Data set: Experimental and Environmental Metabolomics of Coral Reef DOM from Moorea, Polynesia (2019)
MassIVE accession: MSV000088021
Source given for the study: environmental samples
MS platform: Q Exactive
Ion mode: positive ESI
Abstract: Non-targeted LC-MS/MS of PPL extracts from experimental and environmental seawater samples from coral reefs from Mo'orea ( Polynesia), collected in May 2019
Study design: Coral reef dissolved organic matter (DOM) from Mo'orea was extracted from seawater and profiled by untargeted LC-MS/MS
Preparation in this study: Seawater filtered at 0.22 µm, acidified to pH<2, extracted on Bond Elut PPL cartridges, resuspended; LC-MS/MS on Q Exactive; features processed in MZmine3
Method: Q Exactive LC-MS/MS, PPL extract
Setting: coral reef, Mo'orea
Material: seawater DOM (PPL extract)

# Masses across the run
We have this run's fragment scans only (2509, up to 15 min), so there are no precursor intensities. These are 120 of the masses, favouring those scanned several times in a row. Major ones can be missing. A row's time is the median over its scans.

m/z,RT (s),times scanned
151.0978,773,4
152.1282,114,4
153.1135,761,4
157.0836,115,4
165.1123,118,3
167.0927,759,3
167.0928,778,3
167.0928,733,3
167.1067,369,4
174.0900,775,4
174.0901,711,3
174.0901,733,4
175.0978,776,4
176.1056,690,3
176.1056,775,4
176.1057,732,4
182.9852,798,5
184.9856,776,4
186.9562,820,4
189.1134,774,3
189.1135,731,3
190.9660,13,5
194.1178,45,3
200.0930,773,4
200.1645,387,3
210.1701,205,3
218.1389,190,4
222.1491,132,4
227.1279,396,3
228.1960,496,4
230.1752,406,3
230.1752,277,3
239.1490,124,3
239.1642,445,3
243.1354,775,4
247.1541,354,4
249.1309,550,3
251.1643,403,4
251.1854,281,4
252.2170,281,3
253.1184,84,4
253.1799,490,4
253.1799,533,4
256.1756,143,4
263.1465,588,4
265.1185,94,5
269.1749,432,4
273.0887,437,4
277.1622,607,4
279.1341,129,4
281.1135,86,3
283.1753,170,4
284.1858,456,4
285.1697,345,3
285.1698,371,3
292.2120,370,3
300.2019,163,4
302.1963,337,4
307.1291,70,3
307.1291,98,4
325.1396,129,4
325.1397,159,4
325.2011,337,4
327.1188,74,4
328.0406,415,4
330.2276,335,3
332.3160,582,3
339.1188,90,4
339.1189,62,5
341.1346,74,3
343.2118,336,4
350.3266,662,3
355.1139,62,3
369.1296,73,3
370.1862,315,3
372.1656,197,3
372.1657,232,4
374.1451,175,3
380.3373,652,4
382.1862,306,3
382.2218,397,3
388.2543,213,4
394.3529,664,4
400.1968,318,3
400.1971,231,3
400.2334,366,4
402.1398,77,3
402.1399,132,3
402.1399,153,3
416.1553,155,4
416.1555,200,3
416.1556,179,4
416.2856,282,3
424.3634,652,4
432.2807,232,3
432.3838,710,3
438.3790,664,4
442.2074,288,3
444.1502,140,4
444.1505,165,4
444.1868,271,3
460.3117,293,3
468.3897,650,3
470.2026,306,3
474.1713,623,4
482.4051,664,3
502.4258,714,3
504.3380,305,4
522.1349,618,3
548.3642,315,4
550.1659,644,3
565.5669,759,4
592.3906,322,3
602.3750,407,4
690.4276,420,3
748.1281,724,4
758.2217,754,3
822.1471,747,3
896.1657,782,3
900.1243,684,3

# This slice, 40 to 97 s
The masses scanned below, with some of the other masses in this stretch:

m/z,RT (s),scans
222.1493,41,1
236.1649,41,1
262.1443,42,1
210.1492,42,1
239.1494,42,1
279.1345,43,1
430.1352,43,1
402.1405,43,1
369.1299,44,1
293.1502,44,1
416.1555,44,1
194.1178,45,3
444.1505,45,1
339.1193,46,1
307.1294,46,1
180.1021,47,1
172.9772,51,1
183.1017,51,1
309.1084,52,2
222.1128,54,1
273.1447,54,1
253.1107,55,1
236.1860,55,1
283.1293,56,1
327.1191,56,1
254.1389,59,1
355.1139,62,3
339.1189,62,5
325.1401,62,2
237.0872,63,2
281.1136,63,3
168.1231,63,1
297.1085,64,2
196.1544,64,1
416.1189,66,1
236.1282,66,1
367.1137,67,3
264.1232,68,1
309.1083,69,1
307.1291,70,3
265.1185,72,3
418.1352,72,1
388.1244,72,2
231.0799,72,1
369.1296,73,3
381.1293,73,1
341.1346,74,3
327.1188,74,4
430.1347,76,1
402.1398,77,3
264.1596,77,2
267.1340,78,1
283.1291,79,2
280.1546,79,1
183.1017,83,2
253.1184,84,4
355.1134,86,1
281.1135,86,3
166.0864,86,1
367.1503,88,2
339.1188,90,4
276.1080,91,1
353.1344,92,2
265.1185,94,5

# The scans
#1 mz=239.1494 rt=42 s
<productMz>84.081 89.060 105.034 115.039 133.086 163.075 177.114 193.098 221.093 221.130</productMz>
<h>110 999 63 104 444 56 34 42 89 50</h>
Fragments with one fitting formula: 133.086 C6H13O3+, 89.060 C4H9O2+, 84.081 C5H10N+. Commonly read as 133.086 (polyethylene glycol unit), 89.060 (polyethylene glycol unit), though other structures fit.

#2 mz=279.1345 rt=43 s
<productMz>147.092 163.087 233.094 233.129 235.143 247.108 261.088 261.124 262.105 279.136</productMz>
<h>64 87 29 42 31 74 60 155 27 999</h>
Likely formula C14H18N2O4 ([M+H]+, ion C14H19N2O4+).
Annotated peaks:
  147.092 C9H11N2+
  163.087 C9H11N2O+
  233.129 C13H17N2O2+ (loss of CH2O2)
  247.108 C13H15N2O3+ (loss of CH4O)
  261.124 C14H17N2O3+ (loss of H2O)
  279.136 precursor

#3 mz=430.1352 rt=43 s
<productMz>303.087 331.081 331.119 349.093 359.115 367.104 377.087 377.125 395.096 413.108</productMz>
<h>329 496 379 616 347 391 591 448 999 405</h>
Likely formula C18H20O11 ([M+NH4]+, ion C18H24NO11+).
Annotated peaks:
  303.087 C16H15O6+
  331.081 C17H15O7+
  349.093 C17H17O8+
  367.104 C17H19O9+ (loss of CH5NO2)
  377.087 C18H17O9+ (loss of 2 H2O + NH3)
  413.108 C18H21O11+ (loss of NH3)

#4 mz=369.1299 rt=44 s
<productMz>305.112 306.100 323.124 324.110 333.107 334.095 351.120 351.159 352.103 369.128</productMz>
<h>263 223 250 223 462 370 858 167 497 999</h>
Mass differences fit NH3 to 352.103, H2O to 351.120, CH2O2 to 323.124.

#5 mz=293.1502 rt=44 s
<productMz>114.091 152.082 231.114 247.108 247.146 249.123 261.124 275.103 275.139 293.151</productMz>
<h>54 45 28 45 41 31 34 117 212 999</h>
Ion formula probably C15H21N2O4+.
Annotated peaks:
  114.091 C6H12NO+
  247.108 C13H15N2O3+ (loss of C2H6O)
  249.123 C13H17N2O3+ (loss of C2H4O)
  261.124 C14H17N2O3+ (loss of CH4O)
  275.139 C15H19N2O3+ (loss of H2O)
  293.151 precursor

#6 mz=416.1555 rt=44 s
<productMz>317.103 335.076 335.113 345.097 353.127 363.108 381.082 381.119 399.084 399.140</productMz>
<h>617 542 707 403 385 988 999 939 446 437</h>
Likely formula C18H22O10 ([M+NH4]+, ion C18H26NO10+).
Annotated peaks:
  317.103 C17H17O6+
  335.076 C16H15O8+
  335.113 C17H19O7+
  345.097 C18H17O7+
  363.108 C18H19O8+ (loss of 2 H2O + NH3)
  381.119 C18H21O9+ (loss of H2O + NH3)

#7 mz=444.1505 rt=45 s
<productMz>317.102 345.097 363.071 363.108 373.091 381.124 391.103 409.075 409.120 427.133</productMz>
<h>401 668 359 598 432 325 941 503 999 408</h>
Likely formula C19H22O11 ([M+NH4]+, ion C19H26NO11+). This scan alone may not settle the call.
Annotated peaks:
  317.102 C17H17O6+
  345.097 C18H17O7+
  363.071 C17H15O9+
  363.108 C18H19O8+
  373.091 C19H17O8+
  391.103 C19H19O9+ (loss of 2 H2O + NH3)

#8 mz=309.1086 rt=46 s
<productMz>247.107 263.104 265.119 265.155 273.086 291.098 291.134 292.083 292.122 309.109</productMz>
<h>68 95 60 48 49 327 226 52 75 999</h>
Likely formula C14H16N2O6 ([M+H]+, ion C14H17N2O6+).

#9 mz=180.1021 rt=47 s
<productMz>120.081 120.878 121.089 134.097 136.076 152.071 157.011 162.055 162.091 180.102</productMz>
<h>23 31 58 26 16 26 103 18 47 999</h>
Likely formula C10H13NO2 ([M+H]+, ion C10H14NO2+).
Annotated peaks:
  120.081 C8H10N+ (loss of C2H4O2)
  121.089 C8H11N+•
  134.097 C9H12N+ (loss of CH2O2)
  136.076 C8H10NO+ (loss of C2H4O)
  152.071 C8H10NO2+ (loss of C2H4)
  162.091 C10H12NO+ (loss of H2O)
  180.102 precursor

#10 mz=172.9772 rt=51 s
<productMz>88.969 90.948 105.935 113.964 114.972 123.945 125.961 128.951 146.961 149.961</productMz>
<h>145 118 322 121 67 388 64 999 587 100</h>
Reads as inorganic or metal-containing ion.

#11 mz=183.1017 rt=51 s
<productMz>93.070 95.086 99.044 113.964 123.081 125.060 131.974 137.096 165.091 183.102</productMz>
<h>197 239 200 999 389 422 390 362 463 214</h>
Likely formula C10H14O3 ([M+H]+, ion C10H15O3+).
Annotated peaks:
  93.070 C7H9+ (loss of C3H6O3)
  95.086 C7H11+ (loss of C3H4O3)
  99.044 C5H7O2+ (loss of C5H8O)
  123.081 C8H11O+ (loss of C2H4O2)
  125.060 C7H9O2+ (loss of C3H6O)
  137.096 C9H13O+ (loss of CH2O2)
  165.091 C10H13O2+ (loss of H2O)
  183.102 precursor

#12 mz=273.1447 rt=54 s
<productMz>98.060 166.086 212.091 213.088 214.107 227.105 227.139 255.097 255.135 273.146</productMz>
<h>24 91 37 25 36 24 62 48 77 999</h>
Ion formula probably C12H21N2O5+.
Annotated peaks:
  98.060 C5H8NO+
  166.086 C9H12NO2+
  212.091 C10H14NO4+ (loss of C2H7NO)
  214.107 C10H16NO4+ (loss of C2H5NO)
  227.139 C11H19N2O3+ (loss of CH2O2)
  273.146 precursor

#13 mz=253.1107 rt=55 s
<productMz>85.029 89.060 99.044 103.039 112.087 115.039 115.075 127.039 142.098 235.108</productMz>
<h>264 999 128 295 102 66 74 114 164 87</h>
Fragments with one fitting formula: 142.098 C6H12N3O+, 115.075 C6H11O2+, 112.087 C5H10N3+, 103.039 C4H7O3+, 89.060 C4H9O2+. Commonly read as 89.060 (polyethylene glycol unit), though other structures fit. Candidate ion formulas, none certain: C10H21O5S+ 0.15.

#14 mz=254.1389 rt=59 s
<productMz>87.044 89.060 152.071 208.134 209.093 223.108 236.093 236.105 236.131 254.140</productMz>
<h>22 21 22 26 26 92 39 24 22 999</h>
The ion is C13H20NO4+. Another ion of the same compound would help confirm this.

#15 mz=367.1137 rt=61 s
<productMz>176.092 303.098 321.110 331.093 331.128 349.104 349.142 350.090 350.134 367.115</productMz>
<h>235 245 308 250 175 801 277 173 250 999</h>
The ion is C16H19N2O8+.

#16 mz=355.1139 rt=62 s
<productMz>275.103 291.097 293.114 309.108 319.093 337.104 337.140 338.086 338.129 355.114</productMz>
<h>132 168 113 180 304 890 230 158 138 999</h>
Likely formula C15H18N2O8 ([M+H]+, ion C15H19N2O8+).
Annotated peaks:
  275.103 C14H15N2O4+ (loss of CH4O4)
  291.097 C14H15N2O5+ (loss of CH2O2 + H2O)
  293.114 C14H17N2O5+ (loss of CH2O3)
  309.108 C14H17N2O6+ (loss of CH2O2)
  319.093 C15H15N2O6+ (loss of 2 H2O)
  337.104 C15H17N2O7+ (loss of H2O)
  355.114 precursor

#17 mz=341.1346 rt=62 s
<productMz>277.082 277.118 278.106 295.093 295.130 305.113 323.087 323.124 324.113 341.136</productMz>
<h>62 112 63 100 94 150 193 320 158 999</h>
Likely formula C15H20N2O7 ([M+H]+, ion C15H21N2O7+).
Annotated peaks:
  277.082 C13H13N2O5+
  277.118 C14H17N2O4+ (loss of CH2O2 + H2O)
  295.093 C13H15N2O6+ (loss of C2H6O)
  305.113 C15H17N2O5+ (loss of 2 H2O)
  323.124 C15H19N2O6+ (loss of H2O)
  341.136 precursor

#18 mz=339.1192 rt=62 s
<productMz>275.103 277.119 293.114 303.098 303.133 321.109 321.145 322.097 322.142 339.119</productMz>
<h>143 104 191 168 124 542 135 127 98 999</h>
Likely formula C15H18N2O7 ([M+H]+, ion C15H19N2O7+).
Annotated peaks:
  275.103 C14H15N2O4+ (loss of CH2O2 + H2O)
  277.119 C14H17N2O4+ (loss of CH2O3)
  293.114 C14H17N2O5+ (loss of CH2O2)
  303.098 C15H15N2O5+ (loss of 2 H2O)
  321.109 C15H17N2O6+ (loss of H2O)
  339.119 precursor

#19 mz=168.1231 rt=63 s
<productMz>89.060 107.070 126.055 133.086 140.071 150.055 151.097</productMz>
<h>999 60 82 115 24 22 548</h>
Likely Triethylene glycol, OCCOCCOCCO (C6H14O4, [M+NH4]+). Class: Organooxygen compounds.
Possible structures for C6H14O4 [M+NH4]+ (probability):
  0.81 Triethylene glycol, OCCOCCOCCO
  0.19 other
Annotated peaks:
  89.060 C4H9O2+ from *CCOCCO
  107.070 C4H11O3+ from *OCCOCCO
  133.086 C6H13O3+ (loss of H2O + NH3)
  151.097 C6H15O4+ (loss of NH3)

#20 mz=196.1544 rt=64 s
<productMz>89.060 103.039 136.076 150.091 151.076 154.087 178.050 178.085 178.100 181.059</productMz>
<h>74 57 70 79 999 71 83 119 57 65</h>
Ion formula probably C8H22NO4+. This scan alone may not settle the call.

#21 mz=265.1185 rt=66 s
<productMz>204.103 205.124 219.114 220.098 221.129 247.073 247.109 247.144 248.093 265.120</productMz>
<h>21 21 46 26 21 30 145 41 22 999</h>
Mass differences fit NH3 to 248.093, H2O to 247.109, CH3NO to 220.098, CH2O2 to 219.114.

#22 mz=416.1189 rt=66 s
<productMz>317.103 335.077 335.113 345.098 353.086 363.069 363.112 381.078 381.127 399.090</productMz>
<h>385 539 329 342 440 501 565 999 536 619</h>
Likely formula C17H18O11 ([M+NH4]+, ion C17H22NO11+).

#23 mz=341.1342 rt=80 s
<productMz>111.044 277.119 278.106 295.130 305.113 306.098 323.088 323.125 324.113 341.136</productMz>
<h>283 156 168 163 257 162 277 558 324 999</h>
Likely formula C15H20N2O7 ([M+H]+, ion C15H21N2O7+). Class: Carboxylic acids and derivatives.
Annotated peaks:
  111.044 C6H7O2+
  277.119 C14H17N2O4+ (loss of CH2O2 + H2O)
  295.130 C14H19N2O5+ (loss of CH2O2)
  305.113 C15H17N2O5+ (loss of 2 H2O)
  306.098 C15H16NO6+ (loss of H2O + NH3)
  323.125 C15H19N2O6+ (loss of H2O)
  341.136 precursor

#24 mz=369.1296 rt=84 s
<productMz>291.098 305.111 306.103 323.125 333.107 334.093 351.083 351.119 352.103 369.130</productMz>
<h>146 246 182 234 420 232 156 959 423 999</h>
Likely formula C16H20N2O8 ([M+H]+, ion C16H21N2O8+). This scan alone may not settle the call.
Annotated peaks:
  291.098 C14H15N2O5+ (loss of C2H6O3)
  305.111 C12H19NO8+•
  334.093 C16H16NO7+ (loss of H2O + NH3)
  351.119 C16H19N2O7+ (loss of H2O)
  352.103 C16H18NO8+ (loss of NH3)
  369.130 precursor

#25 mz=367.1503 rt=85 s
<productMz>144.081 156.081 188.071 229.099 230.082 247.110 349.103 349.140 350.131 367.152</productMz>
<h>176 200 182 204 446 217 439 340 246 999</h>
Mass differences fit H2O to 349.140. Fragments with one fitting formula: 156.081 C11H10N+, 144.081 C10H10N+.

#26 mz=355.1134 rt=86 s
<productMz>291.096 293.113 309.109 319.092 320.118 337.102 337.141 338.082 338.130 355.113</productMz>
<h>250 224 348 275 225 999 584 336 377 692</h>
Likely formula C15H18N2O8 ([M+H]+, ion C15H19N2O8+).
Annotated peaks:
  291.096 C11H17NO8+•
  293.113 C14H17N2O5+ (loss of CH2O3)
  309.109 C14H17N2O6+ (loss of CH2O2)
  319.092 C15H15N2O6+ (loss of 2 H2O)
  337.102 C15H17N2O7+ (loss of H2O)
  355.113 precursor

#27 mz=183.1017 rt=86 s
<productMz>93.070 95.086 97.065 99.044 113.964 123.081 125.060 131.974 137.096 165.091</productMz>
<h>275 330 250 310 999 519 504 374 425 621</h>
Likely formula C10H14O3 ([M+H]+, ion C10H15O3+).
Annotated peaks:
  93.070 C7H9+ (loss of C3H6O3)
  95.086 C7H11+ (loss of C3H4O3)
  97.065 C6H9O+ (loss of C4H6O2)
  99.044 C5H7O2+ (loss of C5H8O)
  123.081 C8H11O+ (loss of C2H4O2)
  125.060 C7H9O2+ (loss of C3H6O)
  137.096 C9H13O+ (loss of CH2O2)
  165.091 C10H13O2+ (loss of H2O)

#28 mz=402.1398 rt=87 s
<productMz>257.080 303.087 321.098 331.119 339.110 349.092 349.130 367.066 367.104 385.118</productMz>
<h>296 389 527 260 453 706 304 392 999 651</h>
Likely formula C17H20O10 ([M+NH4]+, ion C17H24NO10+).
Annotated peaks:
  257.080 C15H13O4+
  303.087 C16H15O6+
  321.098 C16H17O7+
  349.092 C17H17O8+ (loss of 2 H2O + NH3)

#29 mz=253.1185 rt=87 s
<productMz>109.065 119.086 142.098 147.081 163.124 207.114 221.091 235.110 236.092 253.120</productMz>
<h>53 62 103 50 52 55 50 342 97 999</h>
Ion formula probably C12H17N2O4+. This scan alone may not settle the call.

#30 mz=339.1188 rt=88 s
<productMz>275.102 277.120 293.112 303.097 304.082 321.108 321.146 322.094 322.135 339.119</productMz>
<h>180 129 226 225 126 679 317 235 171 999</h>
Likely formula C15H18N2O7 ([M+H]+, ion C15H19N2O7+).
Annotated peaks:
  275.102 C14H15N2O4+ (loss of CH2O2 + H2O)
  303.097 C15H15N2O5+ (loss of 2 H2O)
  304.082 C15H14NO6+ (loss of H2O + NH3)
  321.108 C15H17N2O6+ (loss of H2O)
  339.119 precursor

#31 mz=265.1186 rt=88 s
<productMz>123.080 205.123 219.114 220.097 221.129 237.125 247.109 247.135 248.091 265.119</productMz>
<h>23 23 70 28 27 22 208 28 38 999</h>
The ion is C13H17N2O4+.

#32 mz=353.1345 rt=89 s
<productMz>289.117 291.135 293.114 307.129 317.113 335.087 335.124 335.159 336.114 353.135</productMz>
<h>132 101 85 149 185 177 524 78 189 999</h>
Ion formula probably C16H21N2O7+.
Annotated peaks:
  291.135 C15H19N2O4+ (loss of CH2O3)
  293.114 C14H17N2O5+ (loss of C2H4O2)
  307.129 C15H19N2O5+ (loss of CH2O2)
  317.113 C16H17N2O5+ (loss of 2 H2O)
  335.124 C16H19N2O6+ (loss of H2O)
  353.135 precursor

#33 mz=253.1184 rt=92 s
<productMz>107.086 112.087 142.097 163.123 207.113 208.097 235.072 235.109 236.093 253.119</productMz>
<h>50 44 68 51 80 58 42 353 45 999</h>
The ion is C12H17N2O4+.

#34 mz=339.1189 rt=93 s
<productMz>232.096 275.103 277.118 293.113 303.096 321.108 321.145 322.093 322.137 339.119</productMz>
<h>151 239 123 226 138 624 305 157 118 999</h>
Likely formula C15H18N2O7 ([M+H]+, ion C15H19N2O7+).
Annotated peaks:
  275.103 C14H15N2O4+ (loss of CH2O2 + H2O)
  277.118 C14H17N2O4+ (loss of CH2O3)
  293.113 C14H17N2O5+ (loss of CH2O2)
  321.108 C15H17N2O6+ (loss of H2O)
  322.093 C15H16NO7+ (loss of NH3)
  339.119 precursor

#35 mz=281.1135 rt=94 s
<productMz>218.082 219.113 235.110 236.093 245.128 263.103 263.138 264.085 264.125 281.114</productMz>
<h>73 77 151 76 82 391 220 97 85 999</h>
Ion formula probably C13H17N2O5+. This scan alone may not settle the call.
Annotated peaks:
  219.113 C12H15N2O2+ (loss of CH2O3)
  263.103 C13H15N2O4+ (loss of H2O)
  281.114 precursor

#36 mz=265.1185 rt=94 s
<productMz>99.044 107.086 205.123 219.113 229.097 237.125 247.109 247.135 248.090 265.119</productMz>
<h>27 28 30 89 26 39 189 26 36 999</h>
The ion is C13H17N2O4+.
Annotated peaks:
  99.044 C5H7O2+
  107.086 C8H11+
  219.113 C12H15N2O2+ (loss of CH2O2)
  229.097 C13H13N2O2+ (loss of 2 H2O)
  265.119 precursor

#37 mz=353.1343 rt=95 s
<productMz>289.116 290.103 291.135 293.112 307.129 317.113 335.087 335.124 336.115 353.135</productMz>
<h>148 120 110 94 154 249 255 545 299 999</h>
Ion formula probably C16H21N2O7+.
Annotated peaks:
  289.116 C12H19NO7+•
  290.103 C15H16NO5+ (loss of CH5NO2)
  291.135 C15H19N2O4+ (loss of CH2O3)
  307.129 C15H19N2O5+ (loss of CH2O2)
  317.113 C16H17N2O5+ (loss of 2 H2O)
  335.124 C16H19N2O6+ (loss of H2O)
  353.135 precursor

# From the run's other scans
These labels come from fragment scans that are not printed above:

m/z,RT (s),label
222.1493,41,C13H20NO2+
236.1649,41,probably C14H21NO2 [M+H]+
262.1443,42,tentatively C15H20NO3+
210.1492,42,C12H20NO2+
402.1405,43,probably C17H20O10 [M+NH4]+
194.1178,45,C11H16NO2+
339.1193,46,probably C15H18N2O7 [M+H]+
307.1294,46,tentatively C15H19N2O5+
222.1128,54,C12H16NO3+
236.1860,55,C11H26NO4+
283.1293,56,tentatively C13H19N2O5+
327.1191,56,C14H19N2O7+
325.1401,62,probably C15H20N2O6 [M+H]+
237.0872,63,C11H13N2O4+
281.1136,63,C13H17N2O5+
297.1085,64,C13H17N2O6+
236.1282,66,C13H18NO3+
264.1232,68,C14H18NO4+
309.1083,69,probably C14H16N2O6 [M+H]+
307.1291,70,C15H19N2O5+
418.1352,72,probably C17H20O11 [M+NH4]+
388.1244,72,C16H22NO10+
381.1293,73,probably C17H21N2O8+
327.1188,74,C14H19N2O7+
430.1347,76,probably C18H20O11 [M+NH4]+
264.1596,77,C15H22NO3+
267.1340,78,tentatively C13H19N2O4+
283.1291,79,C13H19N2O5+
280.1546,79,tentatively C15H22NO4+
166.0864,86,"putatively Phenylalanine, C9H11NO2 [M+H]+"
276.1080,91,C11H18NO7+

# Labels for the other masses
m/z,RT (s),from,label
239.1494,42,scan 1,unassigned
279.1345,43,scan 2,probably C14H18N2O4 [M+H]+
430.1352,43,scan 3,probably C18H20O11 [M+NH4]+
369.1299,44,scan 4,unassigned
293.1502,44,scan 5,tentatively C15H21N2O4+
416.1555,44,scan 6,probably C18H22O10 [M+NH4]+
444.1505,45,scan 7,probably C19H22O11 [M+NH4]+
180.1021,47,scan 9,probably C10H13NO2 [M+H]+
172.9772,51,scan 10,probably an inorganic or metal-containing ion
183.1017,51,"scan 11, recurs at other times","probably C10H14O3 [M+H]+ (perhaps background, or a peak's tail)"
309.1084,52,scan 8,probably C14H16N2O6 [M+H]+
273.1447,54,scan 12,tentatively C12H21N2O5+
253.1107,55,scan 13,unassigned
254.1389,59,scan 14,probably C13H20NO4+
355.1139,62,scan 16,probably C15H18N2O8 [M+H]+
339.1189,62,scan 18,probably C15H18N2O7 [M+H]+
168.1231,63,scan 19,"likely Triethylene glycol, C6H14O4 [M+NH4]+, usually a lab contaminant"
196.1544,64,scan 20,tentatively C8H22NO4+
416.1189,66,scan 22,probably C17H18O11 [M+NH4]+
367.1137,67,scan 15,probably C16H19N2O8+
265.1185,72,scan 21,unassigned
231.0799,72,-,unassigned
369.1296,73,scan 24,probably C16H20N2O8 [M+H]+
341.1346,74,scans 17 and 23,probably C15H20N2O7 [M+H]+
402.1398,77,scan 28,probably C17H20O10 [M+NH4]+
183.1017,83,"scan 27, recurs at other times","probably C10H14O3 [M+H]+ (perhaps background, or a peak's tail)"
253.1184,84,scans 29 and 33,tentatively C12H17N2O4+
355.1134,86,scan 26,probably C15H18N2O8 [M+H]+
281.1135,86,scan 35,tentatively C13H17N2O5+
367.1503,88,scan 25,unassigned
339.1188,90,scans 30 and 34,probably C15H18N2O7 [M+H]+
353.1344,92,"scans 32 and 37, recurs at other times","tentatively C16H21N2O7+ (perhaps background, or a peak's tail)"
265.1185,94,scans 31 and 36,probably C13H17N2O4+